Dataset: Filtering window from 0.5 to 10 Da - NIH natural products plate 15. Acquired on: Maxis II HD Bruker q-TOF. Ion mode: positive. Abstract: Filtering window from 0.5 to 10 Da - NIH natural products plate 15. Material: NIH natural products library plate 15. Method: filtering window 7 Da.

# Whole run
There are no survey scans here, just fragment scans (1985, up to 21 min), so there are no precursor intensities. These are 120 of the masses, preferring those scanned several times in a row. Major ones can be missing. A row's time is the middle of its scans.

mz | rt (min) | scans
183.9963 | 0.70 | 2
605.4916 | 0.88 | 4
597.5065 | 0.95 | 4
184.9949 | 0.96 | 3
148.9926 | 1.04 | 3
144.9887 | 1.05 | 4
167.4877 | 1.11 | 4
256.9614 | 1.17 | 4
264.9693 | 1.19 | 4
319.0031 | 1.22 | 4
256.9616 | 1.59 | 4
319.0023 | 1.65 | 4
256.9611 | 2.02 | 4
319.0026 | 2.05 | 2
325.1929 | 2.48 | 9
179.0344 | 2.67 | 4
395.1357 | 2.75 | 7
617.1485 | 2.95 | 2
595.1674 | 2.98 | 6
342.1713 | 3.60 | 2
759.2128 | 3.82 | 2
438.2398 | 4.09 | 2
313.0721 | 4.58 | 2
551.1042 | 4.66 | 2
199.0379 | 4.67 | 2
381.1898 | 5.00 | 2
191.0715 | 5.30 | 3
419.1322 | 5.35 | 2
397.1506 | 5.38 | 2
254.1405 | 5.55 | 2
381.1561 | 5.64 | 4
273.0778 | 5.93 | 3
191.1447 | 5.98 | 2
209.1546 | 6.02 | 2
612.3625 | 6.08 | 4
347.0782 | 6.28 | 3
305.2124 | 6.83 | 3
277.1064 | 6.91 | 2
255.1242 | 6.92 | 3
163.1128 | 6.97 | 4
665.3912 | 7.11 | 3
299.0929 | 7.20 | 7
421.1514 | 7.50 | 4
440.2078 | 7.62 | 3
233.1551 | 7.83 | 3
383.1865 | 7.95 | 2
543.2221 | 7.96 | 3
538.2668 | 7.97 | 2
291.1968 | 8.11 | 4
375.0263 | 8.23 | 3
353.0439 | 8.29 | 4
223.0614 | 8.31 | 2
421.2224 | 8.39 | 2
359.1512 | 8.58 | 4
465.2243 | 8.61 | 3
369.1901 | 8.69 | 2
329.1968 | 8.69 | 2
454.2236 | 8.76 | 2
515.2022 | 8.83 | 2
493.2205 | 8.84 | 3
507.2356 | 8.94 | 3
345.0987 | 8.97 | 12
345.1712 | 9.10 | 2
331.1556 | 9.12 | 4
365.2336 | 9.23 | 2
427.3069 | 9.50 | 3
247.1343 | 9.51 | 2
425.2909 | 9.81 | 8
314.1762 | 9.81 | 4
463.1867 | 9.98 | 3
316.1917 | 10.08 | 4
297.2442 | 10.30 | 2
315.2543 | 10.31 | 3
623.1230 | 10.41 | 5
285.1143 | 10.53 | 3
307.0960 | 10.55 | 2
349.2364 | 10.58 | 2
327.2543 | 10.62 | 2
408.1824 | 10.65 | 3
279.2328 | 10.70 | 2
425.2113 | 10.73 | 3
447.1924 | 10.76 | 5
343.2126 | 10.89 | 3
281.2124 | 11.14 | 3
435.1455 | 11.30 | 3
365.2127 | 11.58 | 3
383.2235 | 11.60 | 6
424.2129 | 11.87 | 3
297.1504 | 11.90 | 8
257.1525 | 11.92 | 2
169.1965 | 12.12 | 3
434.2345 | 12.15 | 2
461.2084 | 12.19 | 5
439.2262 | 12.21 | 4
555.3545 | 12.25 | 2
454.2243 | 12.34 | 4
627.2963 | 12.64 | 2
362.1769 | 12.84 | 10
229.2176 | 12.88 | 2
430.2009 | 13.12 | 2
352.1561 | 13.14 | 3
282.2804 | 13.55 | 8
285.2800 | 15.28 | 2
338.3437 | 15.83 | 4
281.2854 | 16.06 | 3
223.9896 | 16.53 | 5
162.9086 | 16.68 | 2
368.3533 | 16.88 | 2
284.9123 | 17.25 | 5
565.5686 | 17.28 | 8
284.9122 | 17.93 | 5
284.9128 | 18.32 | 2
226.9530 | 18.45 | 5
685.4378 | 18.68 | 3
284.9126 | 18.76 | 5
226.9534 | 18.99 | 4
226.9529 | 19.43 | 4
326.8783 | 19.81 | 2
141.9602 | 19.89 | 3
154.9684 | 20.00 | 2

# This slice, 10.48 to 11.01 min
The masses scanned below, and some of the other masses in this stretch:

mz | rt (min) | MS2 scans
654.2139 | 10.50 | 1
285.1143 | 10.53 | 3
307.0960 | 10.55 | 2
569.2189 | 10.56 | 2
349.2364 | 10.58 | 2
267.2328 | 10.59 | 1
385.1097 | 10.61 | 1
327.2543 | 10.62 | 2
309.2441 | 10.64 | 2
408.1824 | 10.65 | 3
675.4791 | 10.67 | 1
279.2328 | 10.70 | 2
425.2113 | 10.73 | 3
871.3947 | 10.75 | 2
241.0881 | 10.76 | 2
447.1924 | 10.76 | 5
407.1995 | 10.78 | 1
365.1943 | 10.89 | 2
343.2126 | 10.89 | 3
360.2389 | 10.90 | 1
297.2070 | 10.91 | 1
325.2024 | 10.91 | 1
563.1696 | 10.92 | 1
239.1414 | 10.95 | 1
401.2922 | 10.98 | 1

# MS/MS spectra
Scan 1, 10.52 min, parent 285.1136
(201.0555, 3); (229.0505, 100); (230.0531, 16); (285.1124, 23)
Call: C17H17O4+; most likely C17H16O4 as [M+H]+. No structure assigned. (p = 0.97).
Peak formulas, by exact mass: m/z 229.0505 C13H9O4+ (loss of C4H8); m/z 285.1124 C17H17O4+ (precursor)

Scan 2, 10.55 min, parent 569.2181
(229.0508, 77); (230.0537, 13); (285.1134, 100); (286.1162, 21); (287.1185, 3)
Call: Comes out with scan 1, and the two masses fit one molecule, C17H16O4, as [M+H]+ there and [2M+H]+ here. That would make the ion C34H33O8+.
Peak formulas, by exact mass: m/z 229.0508 C13H9O4+; m/z 285.1134 C17H17O4+

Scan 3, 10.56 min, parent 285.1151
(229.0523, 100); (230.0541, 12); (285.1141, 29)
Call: Ion formula probably C17H17O4+. This scan alone may not settle the call. Some main peaks are unassigned, so the spectrum may be mixed.

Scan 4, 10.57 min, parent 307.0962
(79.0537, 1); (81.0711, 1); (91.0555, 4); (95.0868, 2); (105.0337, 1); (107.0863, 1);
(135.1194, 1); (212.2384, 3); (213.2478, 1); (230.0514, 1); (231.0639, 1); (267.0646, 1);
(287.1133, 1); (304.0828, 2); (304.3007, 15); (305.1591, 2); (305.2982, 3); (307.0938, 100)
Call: Appears at about the same time as scan 1, and the two masses fit one molecule, C17H16O4, as [M+H]+ there and [M+Na]+ here. So this ion is probably C17H16NaO4+.

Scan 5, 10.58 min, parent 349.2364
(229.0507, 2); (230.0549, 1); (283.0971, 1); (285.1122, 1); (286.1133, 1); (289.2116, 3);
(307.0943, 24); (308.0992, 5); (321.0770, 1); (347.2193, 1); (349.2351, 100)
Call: Composition C19H34NaO4+; not identified further. Another ion of the same compound would help confirm this.

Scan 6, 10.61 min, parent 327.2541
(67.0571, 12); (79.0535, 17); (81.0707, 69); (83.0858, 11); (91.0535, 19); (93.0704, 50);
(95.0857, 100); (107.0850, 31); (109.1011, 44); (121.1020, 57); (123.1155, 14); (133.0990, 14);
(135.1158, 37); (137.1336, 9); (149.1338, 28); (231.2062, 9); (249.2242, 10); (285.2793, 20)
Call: C19H35O4+; most likely C19H34O4 as [M+H]+. No structure assigned. (p = 0.80). Class: Fatty Acyls.
Peak formulas, by exact mass: m/z 79.0535 C6H7+; m/z 81.0707 C6H9+; m/z 83.0858 C6H11+; m/z 91.0535 C7H7+; m/z 93.0704 C7H9+; m/z 95.0857 C7H11+; m/z 107.0850 C8H11+; m/z 109.1011 C8H13+; m/z 121.1020 C9H13+; m/z 137.1336 C10H17+; m/z 149.1338 C11H17+

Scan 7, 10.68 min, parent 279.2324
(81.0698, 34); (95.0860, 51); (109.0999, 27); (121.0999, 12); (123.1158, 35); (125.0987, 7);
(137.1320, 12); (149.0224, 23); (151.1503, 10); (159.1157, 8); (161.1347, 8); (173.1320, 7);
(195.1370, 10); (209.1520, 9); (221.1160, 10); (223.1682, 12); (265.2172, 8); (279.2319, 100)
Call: Composition C18H31O2+; not identified further. This scan alone may not settle the call.

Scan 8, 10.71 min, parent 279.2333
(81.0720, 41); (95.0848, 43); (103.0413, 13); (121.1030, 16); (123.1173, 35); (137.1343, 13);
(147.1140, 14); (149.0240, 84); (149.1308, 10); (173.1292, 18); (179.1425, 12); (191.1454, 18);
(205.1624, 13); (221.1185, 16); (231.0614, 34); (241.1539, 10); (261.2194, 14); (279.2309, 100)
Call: Composition C18H31O2+; not identified further. Some main peaks are unassigned, so the spectrum may be mixed.

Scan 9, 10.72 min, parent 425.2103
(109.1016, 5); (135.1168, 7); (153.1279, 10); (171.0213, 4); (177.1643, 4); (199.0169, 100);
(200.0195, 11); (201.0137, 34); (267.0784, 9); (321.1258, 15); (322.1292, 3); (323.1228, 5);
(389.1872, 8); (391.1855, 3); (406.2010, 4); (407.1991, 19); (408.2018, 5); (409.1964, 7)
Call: C23H34ClO5+; most likely C23H33ClO5 as [M+H]+. No structure assigned. (p = 0.97).
Ranked candidates for C23H33ClO5 [M+H]+: Chlorocylindrocarpol, CC(=CCc1c(O)c(Cl)c(C)c(C=O)c1O)CCC=C(C)CCC(O)C(C)(C)O, p=0.23; something else, p=0.77
Peak formulas, by exact mass: m/z 109.1016 C8H13+; m/z 135.1168 C10H15+; m/z 153.1279 C10H17O+; m/z 177.1643 C13H21+; m/z 199.0169 C9H8ClO3+; m/z 267.0784 C14H16ClO3+; m/z 321.1258 C18H22ClO3+; m/z 323.1228 C21H20ClO+; m/z 389.1872 C23H30ClO3+ (loss of 2 H2O); m/z 407.1991 C23H32ClO4+ (loss of H2O)

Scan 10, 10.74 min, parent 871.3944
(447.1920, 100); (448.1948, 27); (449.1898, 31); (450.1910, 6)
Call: Comes out with scan 9, and together they fit one molecule, C23H33ClO5, as [M+H]+ there and [2M+Na]+ here. So this ion is probably C46H66Cl2NaO10+.

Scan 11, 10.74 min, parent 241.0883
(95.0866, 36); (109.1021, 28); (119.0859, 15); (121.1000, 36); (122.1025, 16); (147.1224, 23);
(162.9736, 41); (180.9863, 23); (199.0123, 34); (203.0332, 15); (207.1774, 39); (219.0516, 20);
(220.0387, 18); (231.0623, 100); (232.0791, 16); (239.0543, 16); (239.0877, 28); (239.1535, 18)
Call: Fragments with one fitting formula: 119.0859 C9H11+, 109.1021 C8H13+. Formula: undetermined. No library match.

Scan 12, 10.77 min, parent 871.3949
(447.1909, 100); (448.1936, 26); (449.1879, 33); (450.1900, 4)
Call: Appears at about the same time as scan 9, and the two masses fit one molecule, C23H33ClO5, as [M+H]+ there and [2M+Na]+ here. The ion is then C46H66Cl2NaO10+.

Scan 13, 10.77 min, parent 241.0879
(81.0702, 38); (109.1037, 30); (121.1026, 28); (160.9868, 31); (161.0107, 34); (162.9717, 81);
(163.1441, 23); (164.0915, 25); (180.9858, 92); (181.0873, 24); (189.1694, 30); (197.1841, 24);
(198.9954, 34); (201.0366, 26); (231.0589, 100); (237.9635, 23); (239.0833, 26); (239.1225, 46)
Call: Fragments with one fitting formula: 81.0702 C6H9+. Formula: undetermined. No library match.

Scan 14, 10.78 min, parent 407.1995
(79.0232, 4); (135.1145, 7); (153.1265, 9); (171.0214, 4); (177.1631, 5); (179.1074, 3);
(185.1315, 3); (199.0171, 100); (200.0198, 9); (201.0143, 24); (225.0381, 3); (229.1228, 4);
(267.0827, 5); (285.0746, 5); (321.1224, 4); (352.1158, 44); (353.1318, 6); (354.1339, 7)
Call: Appears at about the same time as scan 9, and the two masses fit one molecule, C23H33ClO5, as [M+H]+ there and [M+H-H2O]+ here. The ion is then C23H32ClO4+.
Peak formulas, by exact mass: m/z 177.1631 C13H21+

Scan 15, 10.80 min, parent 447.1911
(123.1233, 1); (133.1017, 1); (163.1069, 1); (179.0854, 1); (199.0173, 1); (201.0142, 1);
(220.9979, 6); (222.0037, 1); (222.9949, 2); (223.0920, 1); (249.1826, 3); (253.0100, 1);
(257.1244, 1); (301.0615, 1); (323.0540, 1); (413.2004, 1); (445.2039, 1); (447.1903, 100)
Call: Elutes with scan 9, and together they fit one molecule, C23H33ClO5, as [M+H]+ there and [M+Na]+ here. The ion is then C23H33ClNaO5+.
Peak formulas, by exact mass: m/z 133.1017 C10H13+; m/z 179.0854 C14H11+; m/z 220.9979 C9H7ClNaO3+; m/z 249.1826 C14H26NaO2+; m/z 301.0615 C15H15ClNaO3+; m/z 447.1903 C23H33ClNaO5+ (precursor)

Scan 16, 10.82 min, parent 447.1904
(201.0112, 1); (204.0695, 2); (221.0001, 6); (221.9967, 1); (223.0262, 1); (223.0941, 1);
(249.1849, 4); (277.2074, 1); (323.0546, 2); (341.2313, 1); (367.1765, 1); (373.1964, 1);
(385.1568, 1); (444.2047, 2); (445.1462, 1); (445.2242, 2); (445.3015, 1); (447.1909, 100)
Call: Comes out with scan 9, and the two masses fit one molecule, C23H33ClO5, as [M+H]+ there and [M+Na]+ here. The ion is then C23H33ClNaO5+.

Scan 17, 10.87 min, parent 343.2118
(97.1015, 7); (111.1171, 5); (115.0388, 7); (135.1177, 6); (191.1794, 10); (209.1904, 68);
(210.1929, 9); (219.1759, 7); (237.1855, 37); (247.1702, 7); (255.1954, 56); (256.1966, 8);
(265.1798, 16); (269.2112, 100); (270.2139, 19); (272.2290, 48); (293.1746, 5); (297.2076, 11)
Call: C18H31O6+; most likely C18H30O6 as [M+H]+. No structure assigned. (p = 0.96).
Ranked candidates for C18H30O6 [M+H]+: 2-(2-methoxycarbonyl-5-oxooxolan-2-yl)dodecanoic acid, CCCCCCCCCCC(C(=O)O)C1(C(=O)OC)CCC(=O)O1, p=0.14; CCCCCCCCCCC(C(=O)OC)C1(C(=O)O)CCC(=O)O1 (in silico), p=0.07; 2-(1-carboxydodecyl)-5-oxooxolane-2-carboxylic acid, CCCCCCCCCCCC(C(=O)O)C1(C(=O)O)CCC(=O)O1, p=0.06; something else, p=0.73
Peak formulas, by exact mass: m/z 97.1015 C7H13+; m/z 111.1171 C8H15+; m/z 115.0388 C5H7O3+; m/z 135.1177 C10H15+; m/z 191.1794 C14H23+; m/z 209.1904 C14H25O+; m/z 219.1759 C15H23O+; m/z 237.1855 C15H25O2+; m/z 247.1702 C16H23O2+; m/z 255.1954 C15H27O3+ (loss of C3H4O3); m/z 265.1798 C16H25O3+ (loss of C2H6O3); m/z 269.2112 C16H29O3+ (loss of C2H2O3); m/z 293.1746 C17H25O4+; m/z 297.2076 C17H29O4+ (loss of CH2O2)

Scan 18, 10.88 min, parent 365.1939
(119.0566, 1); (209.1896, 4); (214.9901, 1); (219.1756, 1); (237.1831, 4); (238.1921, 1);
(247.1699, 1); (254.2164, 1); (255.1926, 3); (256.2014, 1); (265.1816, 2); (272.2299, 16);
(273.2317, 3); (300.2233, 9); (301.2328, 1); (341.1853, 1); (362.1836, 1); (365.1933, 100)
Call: Appears at about the same time as scan 17, and together they fit one molecule, C18H30O6, as [M+H]+ there and [M+Na]+ here. That would make the ion C18H30NaO6+.

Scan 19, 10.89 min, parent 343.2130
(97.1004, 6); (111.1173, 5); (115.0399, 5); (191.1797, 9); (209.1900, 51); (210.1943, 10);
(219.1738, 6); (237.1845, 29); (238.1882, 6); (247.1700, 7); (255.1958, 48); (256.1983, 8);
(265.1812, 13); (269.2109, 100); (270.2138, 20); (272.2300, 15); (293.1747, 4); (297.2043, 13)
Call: C18H31O6+; most likely C18H30O6 as [M+H]+. No structure assigned. (p = 0.96).
Ranked candidates for C18H30O6 [M+H]+: 2-(2-methoxycarbonyl-5-oxooxolan-2-yl)dodecanoic acid, CCCCCCCCCCC(C(=O)O)C1(C(=O)OC)CCC(=O)O1, p=0.14; CCCCCCCCCCC(C(=O)OC)C1(C(=O)O)CCC(=O)O1 (in silico), p=0.07; 2-(1-carboxydodecyl)-5-oxooxolane-2-carboxylic acid, CCCCCCCCCCCC(C(=O)O)C1(C(=O)O)CCC(=O)O1, p=0.06; something else, p=0.73
Peak formulas, by exact mass: m/z 97.1004 C7H13+; m/z 111.1173 C8H15+; m/z 115.0399 C5H7O3+; m/z 191.1797 C14H23+; m/z 209.1900 C14H25O+; m/z 219.1738 C15H23O+; m/z 237.1845 C15H25O2+; m/z 247.1700 C16H23O2+; m/z 255.1958 C15H27O3+ (loss of C3H4O3); m/z 265.1812 C16H25O3+ (loss of C2H6O3); m/z 269.2109 C16H29O3+ (loss of C2H2O3); m/z 293.1747 C17H25O4+

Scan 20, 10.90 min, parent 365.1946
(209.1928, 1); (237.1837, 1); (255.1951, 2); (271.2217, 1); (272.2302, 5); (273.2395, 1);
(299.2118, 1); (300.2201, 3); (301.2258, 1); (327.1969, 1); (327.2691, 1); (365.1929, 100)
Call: Appears at about the same time as scan 17, and the two masses fit one molecule, C18H30O6, as [M+H]+ there and [M+Na]+ here. So this ion is probably C18H30NaO6+.

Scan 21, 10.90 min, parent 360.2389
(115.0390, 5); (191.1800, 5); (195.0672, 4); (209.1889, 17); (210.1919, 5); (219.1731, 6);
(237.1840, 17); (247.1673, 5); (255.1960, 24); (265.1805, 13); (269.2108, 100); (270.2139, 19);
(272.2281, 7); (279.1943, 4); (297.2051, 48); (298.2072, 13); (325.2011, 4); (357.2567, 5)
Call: Comes out with scan 17, and together they fit one molecule, C18H30O6, as [M+H]+ there and [M+NH4]+ here. The ion is then C18H34NO6+.
Ranked candidates for C18H30O6 [M+NH4]+: 2-(2-methoxycarbonyl-5-oxooxolan-2-yl)dodecanoic acid, CCCCCCCCCCC(C(=O)O)C1(C(=O)OC)CCC(=O)O1, p=0.21; 2-(1-carboxydodecyl)-5-oxooxolane-2-carboxylic acid, CCCCCCCCCCCC(C(=O)O)C1(C(=O)O)CCC(=O)O1, p=0.10; CCCCCCCCCCC(C(=O)OC)C1(C(=O)O)CCC(=O)O1 (in silico), p=0.03; something else, p=0.66
Peak formulas, by exact mass: m/z 115.0390 C5H7O3+; m/z 191.1800 C14H23+; m/z 237.1840 C15H25O2+; m/z 255.1960 C15H27O3+; m/z 265.1805 C16H25O3+; m/z 269.2108 C16H29O3+ (loss of C2H5NO3); m/z 297.2051 C17H29O4+ (loss of CH5NO2)

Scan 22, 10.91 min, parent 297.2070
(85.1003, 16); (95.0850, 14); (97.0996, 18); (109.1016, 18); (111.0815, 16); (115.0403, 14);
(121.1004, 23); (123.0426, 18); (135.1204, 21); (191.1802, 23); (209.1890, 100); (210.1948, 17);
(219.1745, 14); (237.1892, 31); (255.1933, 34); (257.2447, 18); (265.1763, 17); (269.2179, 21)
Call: Composition C17H29O4+; not identified further.

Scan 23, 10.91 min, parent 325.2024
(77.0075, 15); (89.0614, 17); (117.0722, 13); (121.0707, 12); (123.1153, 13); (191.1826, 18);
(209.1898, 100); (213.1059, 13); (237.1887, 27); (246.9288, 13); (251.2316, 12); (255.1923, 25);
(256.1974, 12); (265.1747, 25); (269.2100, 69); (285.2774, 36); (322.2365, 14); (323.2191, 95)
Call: Ion formula probably C18H29O5+. Some main peaks are unassigned, so the spectrum may be mixed.

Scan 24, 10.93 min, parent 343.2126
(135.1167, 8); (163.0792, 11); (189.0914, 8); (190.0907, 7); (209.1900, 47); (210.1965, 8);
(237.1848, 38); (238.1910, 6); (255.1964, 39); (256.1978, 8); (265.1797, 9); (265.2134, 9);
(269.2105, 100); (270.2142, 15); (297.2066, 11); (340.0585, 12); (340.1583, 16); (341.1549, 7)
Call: Ion formula probably C18H31O6+. Another ion of the same compound would help confirm this. (p = 0.64).
Peak formulas, by exact mass: m/z 135.1167 C10H15+; m/z 209.1900 C14H25O+; m/z 237.1848 C15H25O2+; m/z 255.1964 C15H27O3+ (loss of C3H4O3); m/z 265.1797 C16H25O3+ (loss of C2H6O3); m/z 269.2105 C16H29O3+ (loss of C2H2O3); m/z 297.2066 C17H29O4+ (loss of CH2O2)

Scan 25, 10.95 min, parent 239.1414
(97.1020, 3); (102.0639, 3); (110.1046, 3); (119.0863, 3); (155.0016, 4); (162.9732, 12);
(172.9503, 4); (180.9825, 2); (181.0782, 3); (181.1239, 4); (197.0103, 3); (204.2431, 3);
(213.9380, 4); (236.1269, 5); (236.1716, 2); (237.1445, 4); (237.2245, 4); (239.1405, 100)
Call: Fragments with one fitting formula: 119.0863 C9H11+, 97.1020 C7H13+. Formula: undetermined. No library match.

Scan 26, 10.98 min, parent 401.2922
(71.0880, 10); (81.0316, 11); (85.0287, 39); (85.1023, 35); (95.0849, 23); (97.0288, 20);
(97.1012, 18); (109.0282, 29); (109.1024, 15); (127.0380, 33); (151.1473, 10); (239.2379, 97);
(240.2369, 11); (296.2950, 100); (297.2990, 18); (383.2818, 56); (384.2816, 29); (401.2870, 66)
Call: Neutral losses: H2O to 383.2818. Ranked ion formulas (unconfirmed): C23H37N4O2+ 0.81. Top candidate: [M+H]+ of C23H36N4O2. Assuming C23H37N4O2+: fragment formulas: 383.2818 C23H35N4O+, 239.2379 C16H31O+, 109.1024 C8H13+, 109.0282 C6H5O2+, 97.1012 C7H13+, 97.0288 C5H5O2+, 95.0849 C7H11+, 85.1023 C6H13+, 85.0287 C4H5O2+. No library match.

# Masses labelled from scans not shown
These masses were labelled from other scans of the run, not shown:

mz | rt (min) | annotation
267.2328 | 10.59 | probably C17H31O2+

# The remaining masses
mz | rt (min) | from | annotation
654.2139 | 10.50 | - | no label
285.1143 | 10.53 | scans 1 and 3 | probably C17H16O4 [M+H]+
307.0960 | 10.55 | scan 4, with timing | probably [M+Na]+ of the molecule that gives 285.1143 (C17H16O4)
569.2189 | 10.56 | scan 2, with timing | probably [2M+H]+ of the molecule that gives 285.1143 (C17H16O4)
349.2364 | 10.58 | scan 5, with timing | probably [M+Na]+ of the molecule that gives 327.2543 (C19H34O4)
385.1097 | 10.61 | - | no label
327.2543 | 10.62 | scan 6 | probably C19H34O4 [M+H]+
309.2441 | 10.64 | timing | probably [M+H-H2O]+ of the molecule that gives 327.2543 (C19H34O4)
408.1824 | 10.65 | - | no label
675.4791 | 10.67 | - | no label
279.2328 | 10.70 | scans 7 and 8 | probably C18H31O2+
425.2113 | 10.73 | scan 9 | probably C23H33ClO5 [M+H]+
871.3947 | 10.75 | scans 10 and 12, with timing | probably [2M+Na]+ of the molecule that gives 425.2113 (C23H33ClO5)
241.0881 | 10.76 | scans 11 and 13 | no label
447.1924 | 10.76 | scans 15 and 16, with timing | probably [M+Na]+ of the molecule that gives 425.2113 (C23H33ClO5)
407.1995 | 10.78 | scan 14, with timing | probably [M+H-H2O]+ of the molecule that gives 425.2113 (C23H33ClO5)
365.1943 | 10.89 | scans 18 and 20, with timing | probably [M+Na]+ of the molecule that gives 343.2126 (C18H30O6)
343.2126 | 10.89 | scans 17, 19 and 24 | probably C18H30O6 [M+H]+
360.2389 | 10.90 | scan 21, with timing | probably [M+NH4]+ of the molecule that gives 343.2126 (C18H30O6)
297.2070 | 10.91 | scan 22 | probably C17H29O4+
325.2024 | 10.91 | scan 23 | tentatively C18H29O5+ (the spectrum may be mixed)
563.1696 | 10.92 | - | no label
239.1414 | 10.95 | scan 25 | no label
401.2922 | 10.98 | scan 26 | no label

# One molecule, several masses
- At 10.53 min, 3 masses probably come from one molecule, C17H16O4: 285.1143 [M+H]+, 307.0960 [M+Na]+ and 569.2189 [2M+H]+.
- At 10.62 min, 3 masses probably come from one molecule, C19H34O4: 327.2543 [M+H]+, 349.2364 [M+Na]+ and 309.2441 [M+H-H2O]+.
- At 10.73 min, 4 masses probably come from one molecule, C23H33ClO5: 425.2113 [M+H]+, 447.1924 [M+Na]+, 407.1995 [M+H-H2O]+ and 871.3947 [2M+Na]+.
- At 10.89 min, 3 masses probably come from one molecule, C18H30O6: 343.2126 [M+H]+, 365.1943 [M+Na]+ and 360.2389 [M+NH4]+.